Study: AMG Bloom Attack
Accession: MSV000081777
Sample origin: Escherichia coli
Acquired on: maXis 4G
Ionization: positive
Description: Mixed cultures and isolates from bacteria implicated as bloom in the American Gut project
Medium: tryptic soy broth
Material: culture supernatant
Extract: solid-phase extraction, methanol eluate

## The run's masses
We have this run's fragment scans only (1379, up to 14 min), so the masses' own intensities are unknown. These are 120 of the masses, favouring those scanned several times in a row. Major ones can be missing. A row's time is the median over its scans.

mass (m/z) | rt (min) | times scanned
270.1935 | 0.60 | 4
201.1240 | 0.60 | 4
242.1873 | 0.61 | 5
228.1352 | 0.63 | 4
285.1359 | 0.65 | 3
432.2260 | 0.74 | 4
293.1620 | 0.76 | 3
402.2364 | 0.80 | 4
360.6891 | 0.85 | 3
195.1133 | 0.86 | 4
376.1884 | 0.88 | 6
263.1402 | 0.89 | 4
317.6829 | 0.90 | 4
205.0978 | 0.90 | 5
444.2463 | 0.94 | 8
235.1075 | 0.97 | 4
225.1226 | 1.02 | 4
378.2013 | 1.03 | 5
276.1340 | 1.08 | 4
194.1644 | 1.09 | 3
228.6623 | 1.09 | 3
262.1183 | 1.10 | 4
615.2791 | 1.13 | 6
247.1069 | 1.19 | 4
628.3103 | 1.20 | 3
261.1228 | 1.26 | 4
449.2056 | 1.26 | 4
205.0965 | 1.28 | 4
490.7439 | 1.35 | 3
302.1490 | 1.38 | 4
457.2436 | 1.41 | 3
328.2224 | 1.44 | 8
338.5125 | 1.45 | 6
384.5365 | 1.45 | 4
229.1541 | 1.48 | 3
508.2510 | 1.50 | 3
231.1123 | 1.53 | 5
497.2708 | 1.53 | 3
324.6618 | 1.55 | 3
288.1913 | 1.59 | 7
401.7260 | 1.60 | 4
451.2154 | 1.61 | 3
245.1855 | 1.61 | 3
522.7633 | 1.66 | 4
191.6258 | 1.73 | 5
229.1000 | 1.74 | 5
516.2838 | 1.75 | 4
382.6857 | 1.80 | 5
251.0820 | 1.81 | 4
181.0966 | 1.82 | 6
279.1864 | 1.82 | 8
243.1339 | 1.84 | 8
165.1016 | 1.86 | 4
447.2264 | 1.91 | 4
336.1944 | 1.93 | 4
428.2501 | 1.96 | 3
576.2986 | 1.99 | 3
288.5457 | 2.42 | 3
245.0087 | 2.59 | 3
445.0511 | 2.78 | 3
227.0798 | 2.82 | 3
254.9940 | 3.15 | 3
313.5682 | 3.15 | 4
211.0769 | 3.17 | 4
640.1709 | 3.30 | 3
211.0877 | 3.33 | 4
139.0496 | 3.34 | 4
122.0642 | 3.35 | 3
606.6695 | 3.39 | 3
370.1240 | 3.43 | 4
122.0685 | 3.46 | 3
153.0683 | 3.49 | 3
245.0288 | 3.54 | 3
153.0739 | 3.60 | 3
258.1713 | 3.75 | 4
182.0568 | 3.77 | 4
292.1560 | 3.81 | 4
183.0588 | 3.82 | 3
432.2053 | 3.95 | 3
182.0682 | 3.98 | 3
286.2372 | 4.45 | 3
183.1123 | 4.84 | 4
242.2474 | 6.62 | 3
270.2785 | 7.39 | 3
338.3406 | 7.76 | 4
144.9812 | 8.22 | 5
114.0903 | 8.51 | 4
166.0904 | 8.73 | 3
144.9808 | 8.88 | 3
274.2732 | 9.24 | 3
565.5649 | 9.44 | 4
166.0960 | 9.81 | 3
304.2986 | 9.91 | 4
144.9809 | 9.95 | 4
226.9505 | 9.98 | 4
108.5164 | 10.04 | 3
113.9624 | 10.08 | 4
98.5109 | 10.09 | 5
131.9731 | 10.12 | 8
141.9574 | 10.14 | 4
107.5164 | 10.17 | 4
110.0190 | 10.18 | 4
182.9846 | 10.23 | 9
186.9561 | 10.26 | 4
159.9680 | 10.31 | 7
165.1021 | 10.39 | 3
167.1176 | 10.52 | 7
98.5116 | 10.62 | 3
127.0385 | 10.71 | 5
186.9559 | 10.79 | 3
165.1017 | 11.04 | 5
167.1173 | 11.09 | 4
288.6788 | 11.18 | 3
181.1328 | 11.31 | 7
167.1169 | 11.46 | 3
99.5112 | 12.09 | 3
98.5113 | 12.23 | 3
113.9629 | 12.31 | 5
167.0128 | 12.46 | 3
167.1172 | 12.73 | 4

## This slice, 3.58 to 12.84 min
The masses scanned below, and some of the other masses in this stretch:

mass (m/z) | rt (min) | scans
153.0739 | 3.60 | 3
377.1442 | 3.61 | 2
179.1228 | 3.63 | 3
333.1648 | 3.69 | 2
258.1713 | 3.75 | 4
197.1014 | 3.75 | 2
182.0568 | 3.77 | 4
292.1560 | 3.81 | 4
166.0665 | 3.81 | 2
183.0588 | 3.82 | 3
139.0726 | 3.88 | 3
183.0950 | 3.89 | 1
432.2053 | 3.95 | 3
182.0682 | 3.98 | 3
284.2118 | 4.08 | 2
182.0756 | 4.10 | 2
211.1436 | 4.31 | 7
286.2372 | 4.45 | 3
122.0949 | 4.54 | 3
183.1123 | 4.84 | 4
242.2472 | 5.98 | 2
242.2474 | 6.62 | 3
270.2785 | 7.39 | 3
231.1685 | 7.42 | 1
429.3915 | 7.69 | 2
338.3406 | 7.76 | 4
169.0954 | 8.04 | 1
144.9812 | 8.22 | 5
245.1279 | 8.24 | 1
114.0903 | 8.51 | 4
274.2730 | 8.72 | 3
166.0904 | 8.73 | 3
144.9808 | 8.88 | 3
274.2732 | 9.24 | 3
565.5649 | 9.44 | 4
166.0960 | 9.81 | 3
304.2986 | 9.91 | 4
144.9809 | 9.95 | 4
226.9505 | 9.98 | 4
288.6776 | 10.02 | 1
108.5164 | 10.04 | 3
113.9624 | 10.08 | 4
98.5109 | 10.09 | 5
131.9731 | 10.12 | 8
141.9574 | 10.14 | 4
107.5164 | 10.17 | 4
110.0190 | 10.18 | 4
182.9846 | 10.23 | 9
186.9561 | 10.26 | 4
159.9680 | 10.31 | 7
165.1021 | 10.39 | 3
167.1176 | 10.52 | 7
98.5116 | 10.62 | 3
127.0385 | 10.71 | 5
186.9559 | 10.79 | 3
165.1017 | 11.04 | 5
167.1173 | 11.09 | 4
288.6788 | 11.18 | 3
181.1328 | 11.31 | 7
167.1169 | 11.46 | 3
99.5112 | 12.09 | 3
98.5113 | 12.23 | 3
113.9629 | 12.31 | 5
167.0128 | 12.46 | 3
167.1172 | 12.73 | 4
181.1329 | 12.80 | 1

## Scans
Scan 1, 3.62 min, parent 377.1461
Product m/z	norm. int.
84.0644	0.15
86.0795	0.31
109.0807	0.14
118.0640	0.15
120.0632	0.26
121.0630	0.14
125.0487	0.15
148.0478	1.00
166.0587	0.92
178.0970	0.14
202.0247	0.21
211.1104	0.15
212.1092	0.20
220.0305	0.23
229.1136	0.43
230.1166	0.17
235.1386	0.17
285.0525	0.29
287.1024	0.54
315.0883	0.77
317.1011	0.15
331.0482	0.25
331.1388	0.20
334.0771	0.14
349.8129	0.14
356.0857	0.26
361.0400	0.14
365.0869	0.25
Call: Neutral losses: CH2O2 to 331.1388. Candidate ion formulas, none certain: C20H20F3N2O2+ 0.38; C17H21N4O6+ 0.11.

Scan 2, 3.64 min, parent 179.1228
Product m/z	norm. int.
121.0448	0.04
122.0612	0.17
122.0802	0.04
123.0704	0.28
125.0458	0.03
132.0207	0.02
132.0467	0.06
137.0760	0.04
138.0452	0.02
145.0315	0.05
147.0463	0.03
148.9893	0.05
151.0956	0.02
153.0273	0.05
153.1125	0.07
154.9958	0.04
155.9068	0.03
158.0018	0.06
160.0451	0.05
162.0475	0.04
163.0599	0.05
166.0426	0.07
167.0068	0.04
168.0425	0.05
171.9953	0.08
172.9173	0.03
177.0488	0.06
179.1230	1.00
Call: Neutral losses: C3H6 to 137.0760.

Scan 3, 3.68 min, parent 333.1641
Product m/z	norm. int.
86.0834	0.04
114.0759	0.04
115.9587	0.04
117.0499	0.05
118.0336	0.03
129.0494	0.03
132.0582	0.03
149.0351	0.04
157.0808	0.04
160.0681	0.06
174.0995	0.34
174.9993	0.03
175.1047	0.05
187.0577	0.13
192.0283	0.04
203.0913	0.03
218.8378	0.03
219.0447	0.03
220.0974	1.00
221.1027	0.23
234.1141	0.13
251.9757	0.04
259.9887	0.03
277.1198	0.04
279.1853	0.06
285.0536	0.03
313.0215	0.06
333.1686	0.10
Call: Ion formula probably C17H26NaO5+. This ion alone may not settle the call. Much of the strong signal is not assigned to this ion.

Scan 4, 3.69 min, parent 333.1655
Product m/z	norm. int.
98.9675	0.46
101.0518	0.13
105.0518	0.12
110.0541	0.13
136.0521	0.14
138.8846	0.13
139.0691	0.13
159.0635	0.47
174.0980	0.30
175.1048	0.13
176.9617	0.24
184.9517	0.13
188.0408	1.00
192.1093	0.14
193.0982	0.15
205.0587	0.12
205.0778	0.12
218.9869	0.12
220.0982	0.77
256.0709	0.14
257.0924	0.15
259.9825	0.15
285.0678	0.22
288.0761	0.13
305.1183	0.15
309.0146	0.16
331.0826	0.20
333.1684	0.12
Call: Ion formula probably C17H26NaO5+. This ion alone may not settle the call. Much of the strong signal is not assigned to this ion.

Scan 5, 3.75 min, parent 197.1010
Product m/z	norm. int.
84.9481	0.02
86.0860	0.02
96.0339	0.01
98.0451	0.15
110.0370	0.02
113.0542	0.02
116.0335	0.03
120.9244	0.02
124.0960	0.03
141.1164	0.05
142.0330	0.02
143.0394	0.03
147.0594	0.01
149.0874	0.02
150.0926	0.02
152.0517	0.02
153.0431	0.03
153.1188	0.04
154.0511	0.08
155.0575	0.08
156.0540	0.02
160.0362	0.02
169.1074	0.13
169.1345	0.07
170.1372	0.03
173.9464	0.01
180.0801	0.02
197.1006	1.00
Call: Unknown.

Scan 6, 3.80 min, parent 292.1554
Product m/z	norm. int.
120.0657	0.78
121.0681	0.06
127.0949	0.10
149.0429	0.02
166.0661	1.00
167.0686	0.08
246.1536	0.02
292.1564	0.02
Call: Candidate ion formulas, none certain: C13H26NO4S+ 0.13.

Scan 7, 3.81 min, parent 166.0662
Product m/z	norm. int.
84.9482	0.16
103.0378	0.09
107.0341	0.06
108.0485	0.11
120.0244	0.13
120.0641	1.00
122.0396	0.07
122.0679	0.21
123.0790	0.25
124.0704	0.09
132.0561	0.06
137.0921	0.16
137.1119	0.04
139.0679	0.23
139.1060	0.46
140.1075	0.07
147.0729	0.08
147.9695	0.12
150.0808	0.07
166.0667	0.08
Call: Neutral losses: C2H6O to 120.0244.

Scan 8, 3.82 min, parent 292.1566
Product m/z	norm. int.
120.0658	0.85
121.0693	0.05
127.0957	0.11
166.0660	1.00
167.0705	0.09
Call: Candidate ion formulas, none certain: C13H26NO4S+ 0.33.

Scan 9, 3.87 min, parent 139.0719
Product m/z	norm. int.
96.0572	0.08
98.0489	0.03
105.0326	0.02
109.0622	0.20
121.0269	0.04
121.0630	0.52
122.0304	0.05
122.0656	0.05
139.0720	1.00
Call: Candidate ion formulas, none certain: C6H12NaO2+ 0.10.

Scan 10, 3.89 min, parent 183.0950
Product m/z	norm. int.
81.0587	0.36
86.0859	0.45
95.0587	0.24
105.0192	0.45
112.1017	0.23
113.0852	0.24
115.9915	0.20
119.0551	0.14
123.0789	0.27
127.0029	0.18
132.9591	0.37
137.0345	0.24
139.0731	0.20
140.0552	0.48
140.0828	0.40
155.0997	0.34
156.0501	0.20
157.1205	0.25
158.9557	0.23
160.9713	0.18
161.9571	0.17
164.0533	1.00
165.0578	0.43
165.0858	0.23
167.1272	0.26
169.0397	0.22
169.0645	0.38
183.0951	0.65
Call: Neutral losses: CO to 155.0997.

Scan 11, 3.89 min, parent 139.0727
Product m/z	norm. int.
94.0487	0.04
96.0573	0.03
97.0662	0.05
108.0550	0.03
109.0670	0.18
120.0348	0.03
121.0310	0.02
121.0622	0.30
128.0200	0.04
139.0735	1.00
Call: Neutral losses: H2O to 121.0622.

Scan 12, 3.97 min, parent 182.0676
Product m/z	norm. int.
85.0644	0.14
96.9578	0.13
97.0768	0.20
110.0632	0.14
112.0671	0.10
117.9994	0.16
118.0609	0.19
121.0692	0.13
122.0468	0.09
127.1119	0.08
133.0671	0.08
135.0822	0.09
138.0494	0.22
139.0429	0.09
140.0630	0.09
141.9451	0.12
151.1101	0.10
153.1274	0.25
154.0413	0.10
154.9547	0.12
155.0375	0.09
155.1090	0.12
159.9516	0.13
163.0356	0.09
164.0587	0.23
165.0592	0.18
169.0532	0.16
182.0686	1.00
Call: Neutral losses: C2H4O2 to 122.0468.

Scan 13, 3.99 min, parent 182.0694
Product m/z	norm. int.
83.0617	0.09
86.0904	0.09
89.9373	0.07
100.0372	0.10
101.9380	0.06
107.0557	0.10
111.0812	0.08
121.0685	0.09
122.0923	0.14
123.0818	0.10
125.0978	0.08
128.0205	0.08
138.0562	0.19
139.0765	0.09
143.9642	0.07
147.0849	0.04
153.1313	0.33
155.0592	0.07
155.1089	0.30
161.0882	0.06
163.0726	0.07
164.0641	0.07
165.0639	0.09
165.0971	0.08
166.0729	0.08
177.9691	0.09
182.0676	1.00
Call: Neutral losses: HCN to 155.0592. By mass alone: 83.0617 C4H7N2+.

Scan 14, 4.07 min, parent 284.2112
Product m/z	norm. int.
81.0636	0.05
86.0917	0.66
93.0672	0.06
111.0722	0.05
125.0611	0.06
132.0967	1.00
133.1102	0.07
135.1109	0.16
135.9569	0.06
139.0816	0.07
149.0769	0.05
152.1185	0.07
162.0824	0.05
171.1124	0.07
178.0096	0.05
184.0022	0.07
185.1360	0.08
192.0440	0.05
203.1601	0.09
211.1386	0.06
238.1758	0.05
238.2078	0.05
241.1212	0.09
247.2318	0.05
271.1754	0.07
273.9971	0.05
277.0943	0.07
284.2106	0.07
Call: By mass alone: 135.1109 C5H15N2O2+.

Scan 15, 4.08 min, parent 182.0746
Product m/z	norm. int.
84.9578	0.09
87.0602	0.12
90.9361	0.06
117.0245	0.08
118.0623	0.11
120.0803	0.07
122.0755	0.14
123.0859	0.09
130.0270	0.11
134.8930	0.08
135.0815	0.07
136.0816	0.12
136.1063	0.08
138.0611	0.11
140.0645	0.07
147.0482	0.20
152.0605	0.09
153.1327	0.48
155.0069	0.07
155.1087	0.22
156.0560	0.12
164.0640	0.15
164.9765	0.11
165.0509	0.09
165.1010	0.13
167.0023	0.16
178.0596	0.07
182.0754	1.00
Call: Neutral losses: H2O to 164.0640, C2H2O to 140.0645.

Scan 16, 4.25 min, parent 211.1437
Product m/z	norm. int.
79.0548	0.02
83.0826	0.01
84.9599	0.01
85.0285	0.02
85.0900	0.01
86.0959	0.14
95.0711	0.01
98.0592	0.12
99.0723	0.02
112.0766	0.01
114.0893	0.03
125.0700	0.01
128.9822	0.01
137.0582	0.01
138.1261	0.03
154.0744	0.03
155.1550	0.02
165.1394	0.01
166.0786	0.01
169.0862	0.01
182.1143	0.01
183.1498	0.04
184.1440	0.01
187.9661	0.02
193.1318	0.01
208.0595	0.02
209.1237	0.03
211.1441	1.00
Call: C11H19N2O2+; most likely C11H18N2O2 as [M+H]+. No structure assigned. Likely class: Carboxylic acids and derivatives.
Possible structures for C11H18N2O2 [M+H]+ (probability):
Cyclo(proline-leucine), CC(C)CC1NC(=O)C2CCCN2C1=O: 44%
CC(C)CC1C(=O)NC2CCCN2C1=O: 6%
CCCCC1NC(=O)C2CCCN2C1=O: 6%
other: 44%
Fragment ions:
m/z 211.1441 precursor
m/z 193.1318 C11H17N2O+
m/z 183.1498 C10H19N2O+
m/z 165.1394 C10H17N2+
m/z 155.1550 C9H19N2+
m/z 138.1261 C9H16N+
m/z 137.0582 C8H9O2+
m/z 125.0700 C6H9N2O+
m/z 112.0766 C6H10NO+
m/z 98.0592 C5H8NO+
m/z 86.0959 C5H12N+
m/z 85.0285 C4H5O2+
m/z 79.0548 C6H7+

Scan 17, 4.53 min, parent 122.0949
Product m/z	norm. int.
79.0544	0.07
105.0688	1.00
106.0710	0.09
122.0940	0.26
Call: Composition C8H12N+; not identified further. Likely class: Benzene and substituted derivatives.
Fragment ions:
m/z 105.0688 C8H9+
m/z 79.0544 C6H7+

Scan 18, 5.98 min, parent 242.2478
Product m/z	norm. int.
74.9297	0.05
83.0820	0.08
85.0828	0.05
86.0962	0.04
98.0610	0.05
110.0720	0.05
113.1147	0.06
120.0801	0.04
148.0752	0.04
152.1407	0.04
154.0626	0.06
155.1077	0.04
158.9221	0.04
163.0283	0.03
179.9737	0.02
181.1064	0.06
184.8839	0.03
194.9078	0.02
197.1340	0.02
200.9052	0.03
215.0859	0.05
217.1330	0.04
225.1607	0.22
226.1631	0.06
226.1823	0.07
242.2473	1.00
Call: By mass alone: 86.0962 C5H12N+.

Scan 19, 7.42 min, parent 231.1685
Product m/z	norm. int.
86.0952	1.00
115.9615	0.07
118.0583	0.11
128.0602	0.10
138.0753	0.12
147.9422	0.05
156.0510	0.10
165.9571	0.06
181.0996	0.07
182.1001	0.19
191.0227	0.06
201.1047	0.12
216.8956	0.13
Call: [M+H]+ of C11H22N2O3; a weak lead is H-Ile-Val-OH, CCC(C)C(N)C(=O)NC(C(=O)O)C(C)C or something close to it. Likely class: Carboxylic acids and derivatives. A better scan would help confirm this.
Possible structures for C11H22N2O3 [M+H]+ (probability):
H-Ile-Val-OH, CCC(C)C(N)C(=O)NC(C(=O)O)C(C)C: 47%
Leucylvaline, CC(C)CC(N)C(=O)NC(C(=O)O)C(C)C: 6%
other: 47%
Fragment ions:
m/z 86.0952 C5H12N+

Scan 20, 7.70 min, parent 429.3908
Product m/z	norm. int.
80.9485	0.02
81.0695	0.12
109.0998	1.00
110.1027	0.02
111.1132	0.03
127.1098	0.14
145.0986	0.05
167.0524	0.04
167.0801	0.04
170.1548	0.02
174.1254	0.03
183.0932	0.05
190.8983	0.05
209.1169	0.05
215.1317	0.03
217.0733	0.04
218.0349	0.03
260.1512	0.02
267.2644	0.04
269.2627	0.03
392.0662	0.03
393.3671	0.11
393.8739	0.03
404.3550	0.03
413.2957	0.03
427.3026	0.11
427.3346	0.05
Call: Ion formula probably C26H53O4+. This ion alone may not settle the call.
Fragment ions:
m/z 127.1098 C8H15O+
m/z 109.0998 C8H13+
m/z 81.0695 C6H9+

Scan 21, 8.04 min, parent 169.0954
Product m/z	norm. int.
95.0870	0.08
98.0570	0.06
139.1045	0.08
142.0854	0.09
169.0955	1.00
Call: Composition C8H13N2O2+; not identified further. A better scan would help confirm this.

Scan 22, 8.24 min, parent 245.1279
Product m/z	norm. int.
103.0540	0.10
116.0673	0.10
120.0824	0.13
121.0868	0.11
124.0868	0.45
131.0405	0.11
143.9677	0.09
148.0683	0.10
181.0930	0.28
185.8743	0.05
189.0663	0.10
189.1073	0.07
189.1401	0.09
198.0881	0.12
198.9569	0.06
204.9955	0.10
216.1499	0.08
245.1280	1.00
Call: Ion formula probably C14H17N2O2+. A better scan would help confirm this.

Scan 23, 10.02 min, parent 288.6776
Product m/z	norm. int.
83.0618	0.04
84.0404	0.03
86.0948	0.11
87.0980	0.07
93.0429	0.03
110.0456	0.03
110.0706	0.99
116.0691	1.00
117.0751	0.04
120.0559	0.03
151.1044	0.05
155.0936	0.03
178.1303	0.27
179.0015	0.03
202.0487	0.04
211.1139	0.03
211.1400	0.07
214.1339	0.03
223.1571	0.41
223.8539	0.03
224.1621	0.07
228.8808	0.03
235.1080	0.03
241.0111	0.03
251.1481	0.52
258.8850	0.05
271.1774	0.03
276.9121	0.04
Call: By mass alone: 86.0948 C5H12N+.

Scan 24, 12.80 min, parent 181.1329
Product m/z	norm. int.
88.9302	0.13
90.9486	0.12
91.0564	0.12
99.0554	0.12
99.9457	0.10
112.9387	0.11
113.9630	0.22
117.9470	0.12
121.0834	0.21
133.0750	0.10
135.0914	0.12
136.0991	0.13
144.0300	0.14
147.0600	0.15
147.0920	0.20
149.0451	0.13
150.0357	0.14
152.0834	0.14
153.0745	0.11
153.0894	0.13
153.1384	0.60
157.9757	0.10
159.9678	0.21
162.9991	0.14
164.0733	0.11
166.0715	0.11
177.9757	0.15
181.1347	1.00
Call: Neutral losses: CO to 153.1384, C2H6O to 135.0914. By mass alone: 99.0554 C4H7N2O+.

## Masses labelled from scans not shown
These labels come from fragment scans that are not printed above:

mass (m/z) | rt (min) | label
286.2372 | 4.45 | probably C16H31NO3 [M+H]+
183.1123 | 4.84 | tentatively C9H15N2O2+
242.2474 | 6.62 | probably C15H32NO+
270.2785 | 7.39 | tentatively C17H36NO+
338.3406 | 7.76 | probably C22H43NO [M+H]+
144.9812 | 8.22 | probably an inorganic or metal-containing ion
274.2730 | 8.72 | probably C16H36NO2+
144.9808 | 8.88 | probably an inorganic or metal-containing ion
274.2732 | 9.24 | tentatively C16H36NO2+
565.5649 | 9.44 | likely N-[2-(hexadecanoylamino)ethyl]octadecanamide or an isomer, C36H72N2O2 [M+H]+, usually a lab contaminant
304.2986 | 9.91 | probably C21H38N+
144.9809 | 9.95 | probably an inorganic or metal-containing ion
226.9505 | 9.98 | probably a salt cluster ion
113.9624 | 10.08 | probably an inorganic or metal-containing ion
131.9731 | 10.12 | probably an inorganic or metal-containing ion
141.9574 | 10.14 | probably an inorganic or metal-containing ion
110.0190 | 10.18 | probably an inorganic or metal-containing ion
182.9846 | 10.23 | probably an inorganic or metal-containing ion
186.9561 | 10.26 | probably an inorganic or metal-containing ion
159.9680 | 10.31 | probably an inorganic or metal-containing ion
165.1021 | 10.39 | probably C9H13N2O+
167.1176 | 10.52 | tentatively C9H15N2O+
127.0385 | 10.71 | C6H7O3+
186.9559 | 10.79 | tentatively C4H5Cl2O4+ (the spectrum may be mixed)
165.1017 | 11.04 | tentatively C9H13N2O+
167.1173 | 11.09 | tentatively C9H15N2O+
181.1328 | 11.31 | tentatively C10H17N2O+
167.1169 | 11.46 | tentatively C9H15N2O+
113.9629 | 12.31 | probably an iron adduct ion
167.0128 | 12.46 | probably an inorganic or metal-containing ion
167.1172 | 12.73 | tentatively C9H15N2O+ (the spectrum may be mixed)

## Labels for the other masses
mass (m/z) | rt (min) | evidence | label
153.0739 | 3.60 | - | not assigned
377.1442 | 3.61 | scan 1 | not assigned
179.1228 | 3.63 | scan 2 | not assigned
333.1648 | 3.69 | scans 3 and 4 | tentatively C17H26NaO5+ (the spectrum may be mixed)
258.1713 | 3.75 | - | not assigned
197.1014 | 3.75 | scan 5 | not assigned
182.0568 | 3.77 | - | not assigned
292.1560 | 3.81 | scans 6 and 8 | not assigned
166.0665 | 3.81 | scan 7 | not assigned
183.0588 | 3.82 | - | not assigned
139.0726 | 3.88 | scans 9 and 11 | not assigned
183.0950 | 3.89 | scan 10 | not assigned
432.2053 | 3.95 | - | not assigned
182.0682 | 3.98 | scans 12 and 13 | not assigned
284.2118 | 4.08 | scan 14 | not assigned
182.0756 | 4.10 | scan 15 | not assigned
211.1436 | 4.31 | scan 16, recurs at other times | probably C11H18N2O2 [M+H]+ (perhaps background, or a peak's tail)
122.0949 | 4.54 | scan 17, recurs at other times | C8H12N+ (perhaps background, or a peak's tail)
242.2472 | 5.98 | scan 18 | not assigned
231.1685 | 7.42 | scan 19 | tentatively H-Ile-Val-OH or an isomer, C11H22N2O3 [M+H]+
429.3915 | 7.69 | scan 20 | tentatively C26H53O4+
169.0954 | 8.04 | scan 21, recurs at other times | probably C8H13N2O2+ (perhaps background, or a peak's tail)
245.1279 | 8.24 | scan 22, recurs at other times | tentatively C14H17N2O2+ (perhaps background, or a peak's tail)
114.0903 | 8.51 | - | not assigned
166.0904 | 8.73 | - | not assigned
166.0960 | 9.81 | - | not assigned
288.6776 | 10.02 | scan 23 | not assigned
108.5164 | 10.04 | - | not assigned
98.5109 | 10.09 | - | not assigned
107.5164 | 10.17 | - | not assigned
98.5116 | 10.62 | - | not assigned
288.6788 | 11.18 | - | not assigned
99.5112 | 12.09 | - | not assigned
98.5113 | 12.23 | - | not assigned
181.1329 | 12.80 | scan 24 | not assigned